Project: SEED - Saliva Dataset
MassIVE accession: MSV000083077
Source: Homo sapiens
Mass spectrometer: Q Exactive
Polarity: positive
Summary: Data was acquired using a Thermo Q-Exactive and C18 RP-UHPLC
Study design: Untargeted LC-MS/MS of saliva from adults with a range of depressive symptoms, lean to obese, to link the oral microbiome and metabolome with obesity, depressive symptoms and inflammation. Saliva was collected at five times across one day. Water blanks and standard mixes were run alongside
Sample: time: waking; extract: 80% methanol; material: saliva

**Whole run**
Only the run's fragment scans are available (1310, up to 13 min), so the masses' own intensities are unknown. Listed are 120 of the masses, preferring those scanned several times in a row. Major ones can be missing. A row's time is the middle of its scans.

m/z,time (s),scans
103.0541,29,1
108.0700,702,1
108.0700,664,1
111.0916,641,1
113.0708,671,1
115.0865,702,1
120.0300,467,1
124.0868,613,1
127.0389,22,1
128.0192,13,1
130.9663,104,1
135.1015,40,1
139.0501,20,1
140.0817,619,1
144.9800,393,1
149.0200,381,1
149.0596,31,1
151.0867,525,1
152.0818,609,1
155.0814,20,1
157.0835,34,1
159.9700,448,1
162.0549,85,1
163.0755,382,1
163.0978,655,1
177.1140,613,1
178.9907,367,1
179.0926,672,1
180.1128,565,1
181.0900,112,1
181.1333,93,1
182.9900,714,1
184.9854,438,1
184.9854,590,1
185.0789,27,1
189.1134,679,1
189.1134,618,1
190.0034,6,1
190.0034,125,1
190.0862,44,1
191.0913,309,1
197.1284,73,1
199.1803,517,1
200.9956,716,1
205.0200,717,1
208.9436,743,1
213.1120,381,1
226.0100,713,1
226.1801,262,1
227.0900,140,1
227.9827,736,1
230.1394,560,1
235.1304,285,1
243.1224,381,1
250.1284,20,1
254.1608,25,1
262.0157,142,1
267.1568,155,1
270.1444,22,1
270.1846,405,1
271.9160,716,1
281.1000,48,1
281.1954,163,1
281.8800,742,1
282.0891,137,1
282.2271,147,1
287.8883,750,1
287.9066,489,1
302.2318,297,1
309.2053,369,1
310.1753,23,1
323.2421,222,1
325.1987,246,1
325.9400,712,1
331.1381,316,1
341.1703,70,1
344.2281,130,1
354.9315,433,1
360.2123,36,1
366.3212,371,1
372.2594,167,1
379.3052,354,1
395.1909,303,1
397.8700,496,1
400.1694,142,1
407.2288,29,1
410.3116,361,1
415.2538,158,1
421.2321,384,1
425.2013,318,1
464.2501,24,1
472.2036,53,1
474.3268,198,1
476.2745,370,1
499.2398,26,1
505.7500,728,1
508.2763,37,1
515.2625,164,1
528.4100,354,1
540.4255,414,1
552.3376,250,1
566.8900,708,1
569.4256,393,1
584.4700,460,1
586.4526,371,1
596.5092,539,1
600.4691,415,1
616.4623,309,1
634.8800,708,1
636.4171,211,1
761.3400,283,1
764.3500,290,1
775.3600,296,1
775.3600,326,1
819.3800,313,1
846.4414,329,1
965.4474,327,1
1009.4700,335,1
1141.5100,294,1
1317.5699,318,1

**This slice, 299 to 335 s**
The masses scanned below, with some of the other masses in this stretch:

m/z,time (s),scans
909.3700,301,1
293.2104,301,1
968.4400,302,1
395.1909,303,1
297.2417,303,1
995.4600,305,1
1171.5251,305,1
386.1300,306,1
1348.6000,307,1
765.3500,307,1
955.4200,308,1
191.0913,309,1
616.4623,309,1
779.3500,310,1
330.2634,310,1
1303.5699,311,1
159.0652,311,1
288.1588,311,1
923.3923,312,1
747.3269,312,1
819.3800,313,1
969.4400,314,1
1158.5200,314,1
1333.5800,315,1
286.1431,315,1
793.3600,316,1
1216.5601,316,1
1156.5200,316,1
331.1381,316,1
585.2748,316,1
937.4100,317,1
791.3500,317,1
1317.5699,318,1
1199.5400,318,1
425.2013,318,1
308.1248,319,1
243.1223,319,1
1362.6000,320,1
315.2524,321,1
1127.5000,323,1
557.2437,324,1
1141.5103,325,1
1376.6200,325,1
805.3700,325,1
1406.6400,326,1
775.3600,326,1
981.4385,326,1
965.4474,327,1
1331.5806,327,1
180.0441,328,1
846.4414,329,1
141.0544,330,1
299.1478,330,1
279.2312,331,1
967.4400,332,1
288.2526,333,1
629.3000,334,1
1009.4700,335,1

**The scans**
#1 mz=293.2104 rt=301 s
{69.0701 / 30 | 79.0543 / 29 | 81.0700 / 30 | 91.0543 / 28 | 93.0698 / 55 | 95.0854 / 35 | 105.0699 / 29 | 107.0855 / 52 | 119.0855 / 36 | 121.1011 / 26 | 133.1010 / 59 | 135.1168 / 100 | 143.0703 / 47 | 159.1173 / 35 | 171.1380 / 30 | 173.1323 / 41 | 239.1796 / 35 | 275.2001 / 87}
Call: The ion is C18H29O3+. Confidence 1.00.
Peak formulas, by exact mass:
69.0701 = C5H9+
79.0543 = C6H7+
81.0700 = C6H9+
91.0543 = C7H7+
93.0698 = C7H9+
95.0854 = C7H11+
105.0699 = C8H9+
107.0855 = C8H11+
119.0855 = C9H11+
121.1011 = C9H13+
133.1010 = C10H13+
135.1168 = C10H15+
143.0703 = C7H11O3+
159.1173 = C12H15+
171.1380 = C10H19O2+
173.1323 = C13H17+
239.1796 = C18H23+
275.2001 = C18H27O2+

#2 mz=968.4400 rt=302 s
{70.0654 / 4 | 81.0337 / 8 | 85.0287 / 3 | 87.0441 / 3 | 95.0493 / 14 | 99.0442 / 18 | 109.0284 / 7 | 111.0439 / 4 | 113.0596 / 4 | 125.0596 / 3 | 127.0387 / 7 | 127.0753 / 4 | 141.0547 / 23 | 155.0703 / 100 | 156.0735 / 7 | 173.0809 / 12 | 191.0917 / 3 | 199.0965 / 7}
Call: By mass alone: 173.0809 C8H13O4+, 155.0703 C8H11O3+, 141.0547 C7H9O3+, 127.0387 C6H7O3+, 109.0284 C6H5O2+, 99.0442 C5H7O2+, 95.0493 C6H7O+, 81.0337 C5H5O+.

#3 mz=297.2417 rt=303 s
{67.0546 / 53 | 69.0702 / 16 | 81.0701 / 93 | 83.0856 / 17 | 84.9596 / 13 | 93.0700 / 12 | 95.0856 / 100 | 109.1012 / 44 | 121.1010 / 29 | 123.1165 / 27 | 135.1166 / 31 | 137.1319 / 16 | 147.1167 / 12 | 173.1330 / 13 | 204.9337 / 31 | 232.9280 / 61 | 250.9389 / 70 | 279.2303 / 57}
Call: The ion is C18H33O3+. Confidence 1.00.
Peak formulas, by exact mass:
67.0546 = C5H7+
69.0702 = C5H9+
81.0701 = C6H9+
83.0856 = C6H11+
93.0700 = C7H9+
95.0856 = C7H11+
109.1012 = C8H13+
121.1010 = C9H13+
123.1165 = C9H15+
135.1166 = C10H15+
137.1319 = C10H17+
147.1167 = C11H15+

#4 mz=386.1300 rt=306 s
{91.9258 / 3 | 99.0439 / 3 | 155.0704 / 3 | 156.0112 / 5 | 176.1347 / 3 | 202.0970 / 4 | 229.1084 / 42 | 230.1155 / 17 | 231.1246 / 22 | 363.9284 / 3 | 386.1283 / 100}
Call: Likely formula C18H19N5O3S ([M+H]+, ion C18H20N5O3S+). Confidence 0.96. Class: Benzene and substituted derivatives.
Peak formulas, by exact mass:
99.0439 = C5H7O2+
155.0704 = C8H11O3+
156.0112 = C6H6NO2S+
202.0970 = C11H12N3O+
229.1084 = C12H13N4O+
230.1155 = C12H14N4O+•
231.1246 = C12H15N4O+
386.1283 = C18H20N5O3S+ precursor
Ranked candidates for C18H19N5O3S [M+H]+:
Nc1ccc(S(=O)(=O)Nc2nc3ccccc3nc2N2CCOCC2)cc1, p=11%
none of these, p=89%

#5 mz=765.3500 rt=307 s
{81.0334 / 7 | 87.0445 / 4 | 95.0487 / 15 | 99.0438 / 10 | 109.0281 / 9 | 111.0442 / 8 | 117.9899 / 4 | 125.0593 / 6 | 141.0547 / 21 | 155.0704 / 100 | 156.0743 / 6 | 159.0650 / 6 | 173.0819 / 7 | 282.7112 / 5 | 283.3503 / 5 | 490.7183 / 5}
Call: By mass alone: 155.0704 C8H11O3+, 141.0547 C7H9O3+, 111.0442 C6H7O2+, 109.0281 C6H5O2+, 99.0438 C5H7O2+, 81.0334 C5H5O+.

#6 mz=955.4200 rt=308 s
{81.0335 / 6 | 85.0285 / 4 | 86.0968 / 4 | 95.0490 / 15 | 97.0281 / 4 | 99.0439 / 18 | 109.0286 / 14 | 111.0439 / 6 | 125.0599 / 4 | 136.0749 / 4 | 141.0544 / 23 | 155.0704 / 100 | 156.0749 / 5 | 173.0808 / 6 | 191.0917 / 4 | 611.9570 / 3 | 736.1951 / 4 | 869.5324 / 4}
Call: By mass alone: 155.0704 C8H11O3+, 141.0544 C7H9O3+, 111.0439 C6H7O2+, 109.0286 C6H5O2+, 99.0439 C5H7O2+, 95.0490 C6H7O+, 81.0335 C5H5O+.

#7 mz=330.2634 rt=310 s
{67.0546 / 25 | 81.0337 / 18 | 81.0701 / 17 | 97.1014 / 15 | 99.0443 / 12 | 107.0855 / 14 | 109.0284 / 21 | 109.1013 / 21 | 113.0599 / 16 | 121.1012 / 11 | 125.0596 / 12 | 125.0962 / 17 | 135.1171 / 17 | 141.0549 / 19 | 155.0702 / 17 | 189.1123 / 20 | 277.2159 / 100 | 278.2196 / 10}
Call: The ion is C18H36NO4+. Confidence 0.97.
Peak formulas, by exact mass:
67.0546 = C5H7+
81.0337 = C5H5O+
81.0701 = C6H9+
97.1014 = C7H13+
99.0443 = C5H7O2+
107.0855 = C8H11+
109.0284 = C6H5O2+
109.1013 = C8H13+
113.0599 = C6H9O2+
121.1012 = C9H13+
125.0596 = C7H9O2+
125.0962 = C8H13O+
135.1171 = C10H15+
141.0549 = C7H9O3+
155.0702 = C8H11O3+
189.1123 = C9H17O4+
277.2159 = C18H29O2+

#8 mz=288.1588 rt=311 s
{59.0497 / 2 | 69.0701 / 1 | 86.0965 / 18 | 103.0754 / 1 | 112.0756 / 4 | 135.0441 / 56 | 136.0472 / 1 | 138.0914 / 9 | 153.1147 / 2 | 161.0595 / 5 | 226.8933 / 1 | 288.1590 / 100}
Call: Piperanine, C17H21NO3, [M+H]+, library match (level 2). SMILES C(=O)(C=CCCc1ccc2c(c1)OCO2)N1CCCCC1. Belongs to Organoheterocyclic compounds / Benzodioxoles.
Peak formulas, by exact mass:
69.0701 = C5H9+
86.0965 = C5H12N+ from *N1CCCCC1
112.0756 = C6H10NO+ from *C(=O)N1CCCCC1
135.0441 = C8H7O2+ methylenedioxybenzyl or methoxybenzoyl
138.0914 = C8H12NO+ from *C=CC(=O)N1CCCCC1
161.0595 = C10H9O2+
288.1590 = C17H22NO3+ precursor

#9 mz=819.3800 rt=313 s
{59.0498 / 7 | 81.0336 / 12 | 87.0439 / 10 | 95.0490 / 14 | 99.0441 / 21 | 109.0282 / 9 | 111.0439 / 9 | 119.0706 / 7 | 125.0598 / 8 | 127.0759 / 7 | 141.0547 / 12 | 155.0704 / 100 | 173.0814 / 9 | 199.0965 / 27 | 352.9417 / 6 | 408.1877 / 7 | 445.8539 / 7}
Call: By mass alone: 155.0704 C8H11O3+, 141.0547 C7H9O3+, 127.0759 C7H11O2+, 125.0598 C7H9O2+, 119.0706 C5H11O3+, 111.0439 C6H7O2+, 109.0282 C6H5O2+, 99.0441 C5H7O2+, 95.0490 C6H7O+, 87.0439 C4H7O2+, 81.0336 C5H5O+.

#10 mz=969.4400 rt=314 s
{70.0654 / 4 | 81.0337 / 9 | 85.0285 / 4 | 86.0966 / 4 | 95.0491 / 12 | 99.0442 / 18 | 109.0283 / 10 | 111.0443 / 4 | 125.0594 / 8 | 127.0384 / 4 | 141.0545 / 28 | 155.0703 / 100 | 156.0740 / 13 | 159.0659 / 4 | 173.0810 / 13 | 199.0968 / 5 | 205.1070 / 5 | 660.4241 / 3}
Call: By mass alone: 173.0810 C8H13O4+, 155.0703 C8H11O3+, 141.0545 C7H9O3+, 125.0594 C7H9O2+, 109.0283 C6H5O2+, 99.0442 C5H7O2+, 95.0491 C6H7O+, 81.0337 C5H5O+.

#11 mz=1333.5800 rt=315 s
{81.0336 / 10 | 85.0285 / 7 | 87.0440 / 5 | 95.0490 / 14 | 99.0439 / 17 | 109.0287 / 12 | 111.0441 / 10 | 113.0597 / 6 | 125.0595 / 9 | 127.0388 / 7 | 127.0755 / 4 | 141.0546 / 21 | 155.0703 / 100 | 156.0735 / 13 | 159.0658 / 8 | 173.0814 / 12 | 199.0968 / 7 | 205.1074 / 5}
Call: By mass alone: 155.0703 C8H11O3+, 141.0546 C7H9O3+, 127.0388 C6H7O3+, 125.0595 C7H9O2+, 113.0597 C6H9O2+, 111.0441 C6H7O2+, 109.0287 C6H5O2+, 99.0439 C5H7O2+, 95.0490 C6H7O+, 87.0440 C4H7O2+, 85.0285 C4H5O2+, 81.0336 C5H5O+.

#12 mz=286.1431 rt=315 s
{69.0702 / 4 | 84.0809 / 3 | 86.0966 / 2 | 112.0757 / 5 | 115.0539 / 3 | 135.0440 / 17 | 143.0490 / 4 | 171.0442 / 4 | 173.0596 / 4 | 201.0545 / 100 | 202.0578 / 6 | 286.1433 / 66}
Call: [M+H]+ of Piperine (C17H19NO3); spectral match. O=C(C=CC=Cc1ccc2c(c1)OCO2)N1CCCCC1. (Alkaloids and derivatives).
Peak formulas, by exact mass:
69.0702 = C5H9+
84.0809 = C5H10N+ tetrahydropyridinium (piperidine type)
86.0966 = C5H12N+ from *N1CCCCC1
112.0757 = C6H10NO+ from *C(=O)N1CCCCC1
115.0539 = C9H7+
135.0440 = C8H7O2+
143.0490 = C10H7O+
171.0442 = C11H7O2+
173.0596 = C11H9O2+ from *C=CC=Cc1ccc2c(c1)OCO2
201.0545 = C12H9O3+ from *C(=O)C=CC=Cc1ccc2c(c1)OCO2
286.1433 = C17H20NO3+ precursor

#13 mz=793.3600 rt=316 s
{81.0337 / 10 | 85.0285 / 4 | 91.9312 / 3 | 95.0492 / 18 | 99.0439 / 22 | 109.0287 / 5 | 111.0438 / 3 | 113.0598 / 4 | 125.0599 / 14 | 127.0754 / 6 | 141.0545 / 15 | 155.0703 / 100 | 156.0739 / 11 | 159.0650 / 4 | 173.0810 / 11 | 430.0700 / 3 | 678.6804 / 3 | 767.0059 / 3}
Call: By mass alone: 173.0810 C8H13O4+, 155.0703 C8H11O3+, 141.0545 C7H9O3+, 127.0754 C7H11O2+, 125.0599 C7H9O2+, 99.0439 C5H7O2+, 95.0492 C6H7O+, 81.0337 C5H5O+.

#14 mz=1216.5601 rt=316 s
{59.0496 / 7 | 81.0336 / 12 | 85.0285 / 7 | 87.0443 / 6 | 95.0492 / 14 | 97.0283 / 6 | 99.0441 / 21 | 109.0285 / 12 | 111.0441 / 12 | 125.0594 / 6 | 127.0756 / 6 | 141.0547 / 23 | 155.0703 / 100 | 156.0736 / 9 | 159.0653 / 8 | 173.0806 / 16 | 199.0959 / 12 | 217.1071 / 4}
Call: By mass alone: 159.0653 C7H11O4+, 155.0703 C8H11O3+, 141.0547 C7H9O3+, 127.0756 C7H11O2+, 125.0594 C7H9O2+, 111.0441 C6H7O2+, 109.0285 C6H5O2+, 99.0441 C5H7O2+, 97.0283 C5H5O2+, 95.0492 C6H7O+, 87.0443 C4H7O2+, 85.0285 C4H5O2+, 81.0336 C5H5O+, 59.0496 C3H7O+.

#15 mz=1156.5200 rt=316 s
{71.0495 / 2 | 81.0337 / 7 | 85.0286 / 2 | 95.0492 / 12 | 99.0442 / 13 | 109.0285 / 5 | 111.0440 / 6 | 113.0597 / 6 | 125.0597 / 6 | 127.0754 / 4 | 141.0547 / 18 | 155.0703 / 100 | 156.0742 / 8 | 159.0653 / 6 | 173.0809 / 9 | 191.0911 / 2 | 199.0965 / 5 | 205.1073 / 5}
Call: By mass alone: 173.0809 C8H13O4+, 159.0653 C7H11O4+, 155.0703 C8H11O3+, 141.0547 C7H9O3+, 125.0597 C7H9O2+, 113.0597 C6H9O2+, 111.0440 C6H7O2+, 109.0285 C6H5O2+, 99.0442 C5H7O2+, 95.0492 C6H7O+, 81.0337 C5H5O+.

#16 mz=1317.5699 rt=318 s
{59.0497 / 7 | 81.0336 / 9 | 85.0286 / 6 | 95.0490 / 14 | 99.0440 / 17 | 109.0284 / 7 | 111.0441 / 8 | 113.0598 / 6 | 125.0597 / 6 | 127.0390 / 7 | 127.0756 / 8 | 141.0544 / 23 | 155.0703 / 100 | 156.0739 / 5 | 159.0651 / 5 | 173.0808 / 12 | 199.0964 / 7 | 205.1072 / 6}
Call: By mass alone: 155.0703 C8H11O3+, 141.0544 C7H9O3+, 127.0756 C7H11O2+, 127.0390 C6H7O3+, 125.0597 C7H9O2+, 113.0598 C6H9O2+, 111.0441 C6H7O2+, 109.0284 C6H5O2+, 99.0440 C5H7O2+, 95.0490 C6H7O+, 85.0286 C4H5O2+, 81.0336 C5H5O+, 59.0497 C3H7O+.

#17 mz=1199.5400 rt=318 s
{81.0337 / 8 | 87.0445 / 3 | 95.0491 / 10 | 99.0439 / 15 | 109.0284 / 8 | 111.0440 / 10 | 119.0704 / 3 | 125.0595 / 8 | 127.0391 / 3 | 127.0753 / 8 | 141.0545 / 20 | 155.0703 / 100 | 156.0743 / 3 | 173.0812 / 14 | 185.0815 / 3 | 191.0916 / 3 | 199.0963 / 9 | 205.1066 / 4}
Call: By mass alone: 155.0703 C8H11O3+, 141.0545 C7H9O3+, 127.0753 C7H11O2+, 125.0595 C7H9O2+, 111.0440 C6H7O2+, 109.0284 C6H5O2+, 99.0439 C5H7O2+, 95.0491 C6H7O+, 81.0337 C5H5O+.

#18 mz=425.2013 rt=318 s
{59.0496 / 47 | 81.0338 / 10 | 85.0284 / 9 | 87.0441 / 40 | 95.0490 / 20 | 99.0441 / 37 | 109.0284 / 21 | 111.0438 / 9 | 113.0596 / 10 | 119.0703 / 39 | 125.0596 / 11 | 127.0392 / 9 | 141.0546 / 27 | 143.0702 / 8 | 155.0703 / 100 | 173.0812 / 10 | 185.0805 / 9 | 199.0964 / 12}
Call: Ion formula probably C18H33O11+. Confidence 0.71.
Peak formulas, by exact mass:
59.0496 = C3H7O+
81.0338 = C5H5O+
85.0284 = C4H5O2+
87.0441 = C4H7O2+
95.0490 = C6H7O+
99.0441 = C5H7O2+
109.0284 = C6H5O2+
111.0438 = C6H7O2+
113.0596 = C6H9O2+
119.0703 = C5H11O3+
125.0596 = C7H9O2+
127.0392 = C6H7O3+
141.0546 = C7H9O3+
143.0702 = C7H11O3+
155.0703 = C8H11O3+
173.0812 = C8H13O4+
185.0805 = C9H13O4+
199.0964 = C10H15O4+

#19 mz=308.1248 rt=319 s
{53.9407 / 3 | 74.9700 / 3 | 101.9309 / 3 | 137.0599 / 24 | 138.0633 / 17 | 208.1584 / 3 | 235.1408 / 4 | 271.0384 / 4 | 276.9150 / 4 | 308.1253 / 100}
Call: Appears at about the same time as scan 12, and together they fit one molecule, C17H19NO3, as [M+H]+ there and [M+Na]+ here. The ion is then C17H19NNaO3+.

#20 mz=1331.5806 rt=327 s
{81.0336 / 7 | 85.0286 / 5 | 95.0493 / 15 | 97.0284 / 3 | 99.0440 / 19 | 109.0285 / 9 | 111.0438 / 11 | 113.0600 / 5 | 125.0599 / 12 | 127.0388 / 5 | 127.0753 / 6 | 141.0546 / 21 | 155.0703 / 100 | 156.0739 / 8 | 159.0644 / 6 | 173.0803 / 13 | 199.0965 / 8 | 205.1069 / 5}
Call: By mass alone: 155.0703 C8H11O3+, 141.0546 C7H9O3+, 127.0753 C7H11O2+, 125.0599 C7H9O2+, 111.0438 C6H7O2+, 109.0285 C6H5O2+, 99.0440 C5H7O2+, 95.0493 C6H7O+, 85.0286 C4H5O2+, 81.0336 C5H5O+.

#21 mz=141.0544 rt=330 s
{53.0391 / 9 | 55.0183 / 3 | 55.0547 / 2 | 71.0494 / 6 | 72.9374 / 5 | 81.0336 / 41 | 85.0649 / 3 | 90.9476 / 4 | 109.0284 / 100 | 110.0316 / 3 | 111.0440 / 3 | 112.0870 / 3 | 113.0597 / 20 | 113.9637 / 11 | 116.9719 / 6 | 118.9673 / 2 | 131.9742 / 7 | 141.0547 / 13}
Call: The ion is C7H9O3+. Confidence 1.00.
Peak formulas, by exact mass:
53.0391 = C4H5+
71.0494 = C4H7O+
81.0336 = C5H5O+
109.0284 = C6H5O2+
113.0597 = C6H9O2+
141.0547 = C7H9O3+ precursor

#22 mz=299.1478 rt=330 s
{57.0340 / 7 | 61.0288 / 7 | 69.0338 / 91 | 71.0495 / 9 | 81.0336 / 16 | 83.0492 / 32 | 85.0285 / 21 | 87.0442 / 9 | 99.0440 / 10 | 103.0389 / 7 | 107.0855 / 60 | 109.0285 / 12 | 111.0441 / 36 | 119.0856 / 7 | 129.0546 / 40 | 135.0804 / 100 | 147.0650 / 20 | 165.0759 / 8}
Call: Likely formula C15H22O6 ([M+H]+, ion C15H23O6+). Confidence 0.98.
Peak formulas, by exact mass:
57.0340 = C3H5O+
61.0288 = C2H5O2+
69.0338 = C4H5O+
71.0495 = C4H7O+
81.0336 = C5H5O+
83.0492 = C5H7O+
85.0285 = C4H5O2+
87.0442 = C4H7O2+
99.0440 = C5H7O2+
103.0389 = C4H7O3+
107.0855 = C8H11+
109.0285 = C6H5O2+
111.0441 = C6H7O2+
119.0856 = C9H11+
129.0546 = C6H9O3+
135.0804 = C9H11O+
147.0650 = C6H11O4+
165.0759 = C6H13O5+
Ranked candidates for C15H22O6 [M+H]+:
Cc1ccc(C2OCC(O)C(C(O)C(O)CO)O2)cc1C, p=14%
Cc1ccc(C2OC(CO)C(O)C(C(O)CO)O2)cc1C, p=11%
Cc1ccc(C2OCC(O)C(C(O)C(O)CO)O2)c(C)c1, p=5%
none of these, p=70%

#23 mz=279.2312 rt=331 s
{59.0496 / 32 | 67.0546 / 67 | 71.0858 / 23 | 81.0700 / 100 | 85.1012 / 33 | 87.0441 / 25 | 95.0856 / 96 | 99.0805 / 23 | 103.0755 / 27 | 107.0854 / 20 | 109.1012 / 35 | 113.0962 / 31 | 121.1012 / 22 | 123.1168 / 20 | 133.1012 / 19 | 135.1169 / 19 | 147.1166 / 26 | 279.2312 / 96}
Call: The ion is C18H31O2+. Confidence 1.00. Class: Fatty Acyls.
Peak formulas, by exact mass:
59.0496 = C3H7O+
67.0546 = C5H7+
71.0858 = C5H11+
81.0700 = C6H9+
85.1012 = C6H13+
87.0441 = C4H7O2+
95.0856 = C7H11+
99.0805 = C6H11O+
103.0755 = C5H11O2+
107.0854 = C8H11+
109.1012 = C8H13+
113.0962 = C7H13O+
121.1012 = C9H13+
123.1168 = C9H15+
133.1012 = C10H13+
135.1169 = C10H15+
147.1166 = C11H15+
279.2312 = C18H31O2+ precursor

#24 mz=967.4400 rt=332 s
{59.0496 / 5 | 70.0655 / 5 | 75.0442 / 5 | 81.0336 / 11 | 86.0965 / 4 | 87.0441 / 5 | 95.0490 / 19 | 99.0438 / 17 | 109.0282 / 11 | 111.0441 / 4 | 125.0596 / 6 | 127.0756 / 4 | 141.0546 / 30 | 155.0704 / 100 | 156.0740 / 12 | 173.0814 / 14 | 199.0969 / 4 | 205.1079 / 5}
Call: By mass alone: 155.0704 C8H11O3+, 141.0546 C7H9O3+, 125.0596 C7H9O2+, 109.0282 C6H5O2+, 99.0438 C5H7O2+, 95.0490 C6H7O+, 81.0336 C5H5O+.

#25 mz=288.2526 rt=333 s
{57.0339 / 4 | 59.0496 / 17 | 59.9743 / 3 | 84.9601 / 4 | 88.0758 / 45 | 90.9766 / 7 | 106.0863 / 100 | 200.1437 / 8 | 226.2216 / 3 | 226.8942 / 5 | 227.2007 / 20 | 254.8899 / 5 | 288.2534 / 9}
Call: [M+H]+ of C16H33NO3: Lauryl diethanolamide, CCCCCCCCCCCC(=O)N(CCO)CCO, or an isomer much like it. Confidence 0.96. Class: Fatty Acyls.
Peak formulas, by exact mass:
59.0496 = C3H7O+
88.0758 = C4H10NO+
106.0863 = C4H12NO2+
227.2007 = C14H27O2+
288.2534 = C16H34NO3+ precursor
Ranked candidates for C16H33NO3 [M+H]+:
Lauryl diethanolamide, CCCCCCCCCCCC(=O)N(CCO)CCO, p=15%
none of these, p=85%

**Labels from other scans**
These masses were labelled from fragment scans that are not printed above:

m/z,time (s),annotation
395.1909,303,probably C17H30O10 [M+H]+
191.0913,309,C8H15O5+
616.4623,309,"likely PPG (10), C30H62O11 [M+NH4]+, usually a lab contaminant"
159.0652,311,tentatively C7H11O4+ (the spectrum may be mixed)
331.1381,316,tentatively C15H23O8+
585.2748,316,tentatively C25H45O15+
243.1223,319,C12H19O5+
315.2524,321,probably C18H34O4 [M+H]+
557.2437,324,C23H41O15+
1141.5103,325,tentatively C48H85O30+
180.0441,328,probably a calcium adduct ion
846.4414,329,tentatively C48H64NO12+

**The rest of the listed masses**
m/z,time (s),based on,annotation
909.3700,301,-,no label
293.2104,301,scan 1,C18H29O3+
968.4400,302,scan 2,no label
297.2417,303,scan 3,C18H33O3+
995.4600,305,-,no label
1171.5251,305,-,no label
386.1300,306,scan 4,probably C18H19N5O3S [M+H]+
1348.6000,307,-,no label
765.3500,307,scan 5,no label
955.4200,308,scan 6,no label
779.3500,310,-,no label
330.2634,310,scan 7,C18H36NO4+
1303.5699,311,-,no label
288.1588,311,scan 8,"putatively Piperanine, C17H21NO3 [M+H]+"
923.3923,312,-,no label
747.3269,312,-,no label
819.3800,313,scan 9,no label
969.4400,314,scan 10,no label
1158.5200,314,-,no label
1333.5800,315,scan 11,no label
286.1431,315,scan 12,"putatively Piperine, C17H19NO3 [M+H]+"
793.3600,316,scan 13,no label
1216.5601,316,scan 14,no label
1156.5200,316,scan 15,no label
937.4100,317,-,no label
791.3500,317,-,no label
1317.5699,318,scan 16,no label
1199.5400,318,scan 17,no label
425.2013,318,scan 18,tentatively C18H33O11+
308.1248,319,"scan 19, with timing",probably [M+Na]+ of the molecule that gives 286.1431 (putatively Piperine)
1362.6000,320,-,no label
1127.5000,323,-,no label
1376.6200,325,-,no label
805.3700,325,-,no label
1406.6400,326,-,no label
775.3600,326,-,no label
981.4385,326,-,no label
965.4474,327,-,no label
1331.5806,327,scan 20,no label
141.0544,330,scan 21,C7H9O3+
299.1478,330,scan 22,probably C15H22O6 [M+H]+
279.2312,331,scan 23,C18H31O2+
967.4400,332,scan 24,no label
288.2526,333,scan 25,"Lauryl diethanolamide or an isomer, C16H33NO3 [M+H]+, usually a lab contaminant"
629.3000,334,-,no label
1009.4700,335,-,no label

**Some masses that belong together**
- At 315 s, 2 masses probably come from one molecule, putatively Piperine (C17H19NO3): 286.1431 [M+H]+ and 308.1248 [M+Na]+.